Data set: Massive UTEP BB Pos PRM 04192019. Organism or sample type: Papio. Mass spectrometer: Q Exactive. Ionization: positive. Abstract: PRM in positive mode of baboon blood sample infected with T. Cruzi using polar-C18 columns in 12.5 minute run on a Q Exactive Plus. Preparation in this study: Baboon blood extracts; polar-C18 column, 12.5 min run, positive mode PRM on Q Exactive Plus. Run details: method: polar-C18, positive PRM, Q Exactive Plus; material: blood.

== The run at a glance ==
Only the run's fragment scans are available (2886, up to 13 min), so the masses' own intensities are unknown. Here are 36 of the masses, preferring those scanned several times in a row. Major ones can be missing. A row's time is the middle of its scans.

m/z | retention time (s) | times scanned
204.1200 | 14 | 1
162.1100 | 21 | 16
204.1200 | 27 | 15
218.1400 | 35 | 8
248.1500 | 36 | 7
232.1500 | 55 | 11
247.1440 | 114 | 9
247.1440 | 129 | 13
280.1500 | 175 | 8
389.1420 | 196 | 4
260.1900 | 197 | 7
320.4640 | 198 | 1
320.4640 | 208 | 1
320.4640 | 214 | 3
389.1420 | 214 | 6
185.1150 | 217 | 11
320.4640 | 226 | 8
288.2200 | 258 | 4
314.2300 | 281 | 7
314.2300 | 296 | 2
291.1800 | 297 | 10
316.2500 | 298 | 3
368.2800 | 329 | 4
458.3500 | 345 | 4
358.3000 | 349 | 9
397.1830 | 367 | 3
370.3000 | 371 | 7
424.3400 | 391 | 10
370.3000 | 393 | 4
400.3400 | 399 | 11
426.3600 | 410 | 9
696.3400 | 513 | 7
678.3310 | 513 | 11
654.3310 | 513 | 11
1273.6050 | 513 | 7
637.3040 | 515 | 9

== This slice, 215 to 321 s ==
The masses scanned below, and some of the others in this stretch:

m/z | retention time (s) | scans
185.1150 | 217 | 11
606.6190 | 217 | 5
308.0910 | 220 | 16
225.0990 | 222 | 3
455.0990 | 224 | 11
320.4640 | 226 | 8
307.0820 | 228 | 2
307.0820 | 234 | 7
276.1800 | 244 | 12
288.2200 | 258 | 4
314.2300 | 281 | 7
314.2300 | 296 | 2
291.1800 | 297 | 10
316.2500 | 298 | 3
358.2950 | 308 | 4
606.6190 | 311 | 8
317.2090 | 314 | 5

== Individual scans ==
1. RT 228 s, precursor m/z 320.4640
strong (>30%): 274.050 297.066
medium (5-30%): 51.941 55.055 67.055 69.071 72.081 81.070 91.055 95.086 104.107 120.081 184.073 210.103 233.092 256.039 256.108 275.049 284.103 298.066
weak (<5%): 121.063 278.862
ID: Fragments with one fitting formula: 104.107 C5H14NO+, 95.086 C7H11+, 91.055 C7H7+, 81.070 C6H9+, 72.081 C4H10N+, 69.071 C5H9+, 67.055 C5H7+, 55.055 C4H7+. Formula: undetermined. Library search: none.

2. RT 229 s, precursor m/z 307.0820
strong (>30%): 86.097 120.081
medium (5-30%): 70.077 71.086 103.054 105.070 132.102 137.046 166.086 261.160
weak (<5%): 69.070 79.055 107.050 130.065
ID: Fragments with one fitting formula: 105.070 C8H9+, 103.054 C8H7+, 86.097 C5H12N+, 71.086 C5H11+. Ranked ion formulas (unconfirmed): C12H17N2NaO4P+ 0.09. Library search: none.

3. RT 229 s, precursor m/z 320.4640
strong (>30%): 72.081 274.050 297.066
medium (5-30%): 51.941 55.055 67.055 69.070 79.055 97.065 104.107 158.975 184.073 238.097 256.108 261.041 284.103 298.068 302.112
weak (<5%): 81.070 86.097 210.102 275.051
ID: Fragments with one fitting formula: 104.107 C5H14NO+, 79.055 C6H7+, 72.081 C4H10N+, 69.070 C5H9+, 67.055 C5H7+, 55.055 C4H7+. Formula: undetermined. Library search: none.

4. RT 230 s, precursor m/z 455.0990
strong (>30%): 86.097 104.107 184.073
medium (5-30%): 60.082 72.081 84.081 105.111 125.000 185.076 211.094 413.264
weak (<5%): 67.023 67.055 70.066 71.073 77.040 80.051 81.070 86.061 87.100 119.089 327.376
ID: Fragments with one fitting formula: 104.107 C5H14NO+, 86.097 C5H12N+, 84.081 C5H10N+, 72.081 C4H10N+, 60.082 C3H10N+. Formula: undetermined. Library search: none.

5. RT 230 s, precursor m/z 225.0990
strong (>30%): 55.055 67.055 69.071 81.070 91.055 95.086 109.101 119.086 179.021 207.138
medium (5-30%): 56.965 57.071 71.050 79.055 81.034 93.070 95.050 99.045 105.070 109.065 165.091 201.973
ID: Fragments with one fitting formula: 119.086 C9H11+, 109.101 C8H13+, 105.070 C8H9+, 95.086 C7H11+, 93.070 C7H9+, 91.055 C7H7+, 81.070 C6H9+, 79.055 C6H7+, 69.071 C5H9+, 67.055 C5H7+, 57.071 C4H9+, 55.055 C4H7+. Formula: undetermined. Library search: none.

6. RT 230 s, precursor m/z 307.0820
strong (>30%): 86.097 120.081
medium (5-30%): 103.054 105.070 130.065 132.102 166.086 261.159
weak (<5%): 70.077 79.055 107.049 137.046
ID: Fragments with one fitting formula: 105.070 C8H9+, 103.054 C8H7+, 86.097 C5H12N+. Formula: undetermined. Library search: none.

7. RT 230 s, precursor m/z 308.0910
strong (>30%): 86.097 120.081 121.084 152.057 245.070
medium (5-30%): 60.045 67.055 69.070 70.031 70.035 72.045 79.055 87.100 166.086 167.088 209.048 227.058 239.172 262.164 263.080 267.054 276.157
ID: Fragments with one fitting formula: 120.081 C8H10N+, 86.097 C5H12N+, 79.055 C6H7+, 72.045 C3H6NO+, 69.070 C5H9+, 67.055 C5H7+, 60.045 C2H6NO+. Ranked ion formulas (unconfirmed): C10H18N3O6S+ 0.08. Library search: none.

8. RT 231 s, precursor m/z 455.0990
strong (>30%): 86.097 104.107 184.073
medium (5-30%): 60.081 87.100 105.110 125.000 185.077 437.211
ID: Fragments with one fitting formula: 104.107 C5H14NO+, 86.097 C5H12N+, 60.081 C3H10N+. Formula: undetermined. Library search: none.

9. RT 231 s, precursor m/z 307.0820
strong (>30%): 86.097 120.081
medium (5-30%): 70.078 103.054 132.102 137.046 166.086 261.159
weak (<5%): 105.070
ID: Fragments with one fitting formula: 103.054 C8H7+, 86.097 C5H12N+. Formula: undetermined. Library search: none.

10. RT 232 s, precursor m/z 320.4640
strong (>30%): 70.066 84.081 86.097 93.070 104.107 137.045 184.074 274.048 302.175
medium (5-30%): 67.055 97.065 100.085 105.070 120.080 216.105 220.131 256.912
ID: Fragments with one fitting formula: 104.107 C5H14NO+, 93.070 C7H9+, 86.097 C5H12N+, 84.081 C5H10N+, 70.066 C4H8N+, 67.055 C5H7+. Formula: undetermined. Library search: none.

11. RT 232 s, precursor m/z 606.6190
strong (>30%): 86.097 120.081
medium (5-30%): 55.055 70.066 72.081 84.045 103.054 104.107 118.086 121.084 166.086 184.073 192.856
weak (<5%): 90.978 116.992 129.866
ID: Ranked ion formulas (unconfirmed): C40H80NO2+ 0.89. Under C40H80NO2+: assigned ions: 120.081 C8H10N+, 118.086 C5H12NO2+, 104.107 C5H14NO+, 103.054 C8H7+, 86.097 C5H12N+, 84.045 C4H6NO+, 72.081 C4H10N+, 70.066 C4H8N+, 55.055 C4H7+. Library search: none.

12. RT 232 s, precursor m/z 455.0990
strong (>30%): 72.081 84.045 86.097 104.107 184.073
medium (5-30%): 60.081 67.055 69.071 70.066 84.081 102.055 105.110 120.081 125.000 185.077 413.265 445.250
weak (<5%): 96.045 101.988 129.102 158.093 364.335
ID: Fragments with one fitting formula: 104.107 C5H14NO+, 102.055 C4H8NO2+, 86.097 C5H12N+, 84.081 C5H10N+, 84.045 C4H6NO+, 72.081 C4H10N+, 70.066 C4H8N+, 69.071 C5H9+, 67.055 C5H7+, 60.081 C3H10N+. Formula: undetermined. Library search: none.

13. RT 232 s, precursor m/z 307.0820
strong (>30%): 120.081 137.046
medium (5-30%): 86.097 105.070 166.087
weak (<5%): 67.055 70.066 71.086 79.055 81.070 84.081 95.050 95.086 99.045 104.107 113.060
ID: Fragments with one fitting formula: 120.081 C8H10N+, 105.070 C8H9+, 86.097 C5H12N+. Formula: undetermined. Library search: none.

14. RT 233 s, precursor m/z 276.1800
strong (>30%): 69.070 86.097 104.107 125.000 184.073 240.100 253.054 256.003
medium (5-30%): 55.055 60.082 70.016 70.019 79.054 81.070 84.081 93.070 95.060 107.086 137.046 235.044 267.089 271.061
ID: Fragments with one fitting formula: 107.086 C8H11+, 104.107 C5H14NO+, 93.070 C7H9+, 86.097 C5H12N+, 84.081 C5H10N+, 81.070 C6H9+, 79.054 C6H7+, 69.070 C5H9+, 60.082 C3H10N+, 55.055 C4H7+. Formula: undetermined. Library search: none.

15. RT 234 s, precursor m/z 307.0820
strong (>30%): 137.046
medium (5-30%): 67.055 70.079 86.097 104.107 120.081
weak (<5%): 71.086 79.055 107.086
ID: Fragments with one fitting formula: 104.107 C5H14NO+, 86.097 C5H12N+, 67.055 C5H7+. Formula: undetermined. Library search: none.

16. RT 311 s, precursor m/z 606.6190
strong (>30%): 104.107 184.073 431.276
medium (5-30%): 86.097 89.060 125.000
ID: Fragments with one fitting formula: 104.107 C5H14NO+, 89.060 C4H9O2+, 86.097 C5H12N+. Formula: undetermined. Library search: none.

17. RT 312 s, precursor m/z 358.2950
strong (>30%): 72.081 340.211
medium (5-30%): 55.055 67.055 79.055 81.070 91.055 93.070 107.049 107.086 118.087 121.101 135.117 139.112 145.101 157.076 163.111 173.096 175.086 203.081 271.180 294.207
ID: Ion formula C20H40NO4+; adduct and structure open. This scan alone may not settle the call. (p = 0.91).
Peaks: 55.055 C4H7+; 67.055 C5H7+; 72.081 C4H10N+; 79.055 C6H7+; 81.070 C6H9+; 91.055 C7H7+; 93.070 C7H9+; 107.049 C7H7O+; 107.086 C8H11+; 118.087 C5H12NO2+; 121.101 C9H13+; 135.117 C10H15+; 139.112 C9H15O+; 145.101 C11H13+; 163.111 C11H15O+; 173.096 C12H13O+

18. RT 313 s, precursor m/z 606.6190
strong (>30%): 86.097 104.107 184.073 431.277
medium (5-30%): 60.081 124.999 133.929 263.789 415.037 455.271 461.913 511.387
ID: Fragments with one fitting formula: 104.107 C5H14NO+, 86.097 C5H12N+, 60.081 C3H10N+. Formula: undetermined. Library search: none.

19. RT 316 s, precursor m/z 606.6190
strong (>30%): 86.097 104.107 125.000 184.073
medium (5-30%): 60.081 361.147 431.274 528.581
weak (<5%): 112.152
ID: Fragments with one fitting formula: 104.107 C5H14NO+, 86.097 C5H12N+, 60.081 C3H10N+. Formula: undetermined. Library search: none.

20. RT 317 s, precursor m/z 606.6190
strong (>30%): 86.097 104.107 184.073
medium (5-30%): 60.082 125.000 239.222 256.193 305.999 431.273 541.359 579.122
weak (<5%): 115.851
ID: Fragments with one fitting formula: 104.107 C5H14NO+, 86.097 C5H12N+, 60.082 C3H10N+. Formula: undetermined. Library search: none.

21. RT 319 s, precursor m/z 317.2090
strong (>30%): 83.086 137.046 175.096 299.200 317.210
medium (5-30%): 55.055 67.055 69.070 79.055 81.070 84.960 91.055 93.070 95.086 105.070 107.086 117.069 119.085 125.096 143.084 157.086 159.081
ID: Ion formula C20H29O3+; adduct and structure open. This scan alone may not settle the call. (p = 0.97).
Peaks: 55.055 C4H7+; 67.055 C5H7+; 69.070 C5H9+; 79.055 C6H7+; 81.070 C6H9+; 83.086 C6H11+; 91.055 C7H7+; 93.070 C7H9+; 95.086 C7H11+; 105.070 C8H9+; 107.086 C8H11+; 117.069 C9H9+; 119.085 C9H11+; 125.096 C8H13O+; 143.084 C11H11+; 157.086 C8H13O3+; 159.081 C11H11O+; 299.200 C20H27O2+ loss of H2O; 317.210 precursor
Structure candidates, most likely first: Prostaglandin E2, CCCCCC(O)C=CC1C(O)CC(=O)C1CC=CCCCC(=O)O as [M+H-2H2O]+ 0.13; 5,8-diepi-5-A2-IsoP, CCCCCC=CCC1C=CC(=O)C1C=CC(O)CCCC(=O)O as [M+H-H2O]+ 0.03; none of these 0.84

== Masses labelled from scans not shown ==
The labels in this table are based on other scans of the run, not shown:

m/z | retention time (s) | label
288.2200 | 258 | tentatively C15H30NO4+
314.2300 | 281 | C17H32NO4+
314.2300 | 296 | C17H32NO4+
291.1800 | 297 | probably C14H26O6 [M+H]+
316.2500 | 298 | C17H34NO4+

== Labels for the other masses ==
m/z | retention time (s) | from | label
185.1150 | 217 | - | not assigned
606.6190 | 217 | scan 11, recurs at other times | not assigned (perhaps background, or a peak's tail)
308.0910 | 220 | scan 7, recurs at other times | not assigned (perhaps background, or a peak's tail)
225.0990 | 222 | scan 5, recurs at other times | not assigned (perhaps background, or a peak's tail)
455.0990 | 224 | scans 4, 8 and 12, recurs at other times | not assigned (perhaps background, or a peak's tail)
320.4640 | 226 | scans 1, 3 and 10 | not assigned
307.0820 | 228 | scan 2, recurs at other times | not assigned (perhaps background, or a peak's tail)
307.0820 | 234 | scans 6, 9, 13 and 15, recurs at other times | not assigned (perhaps background, or a peak's tail)
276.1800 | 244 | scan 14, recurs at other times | not assigned (perhaps background, or a peak's tail)
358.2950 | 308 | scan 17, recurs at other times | probably C20H40NO4+ (perhaps background, or a peak's tail)
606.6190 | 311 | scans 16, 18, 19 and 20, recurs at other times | not assigned (perhaps background, or a peak's tail)
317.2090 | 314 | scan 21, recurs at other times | probably C20H29O3+ (perhaps background, or a peak's tail)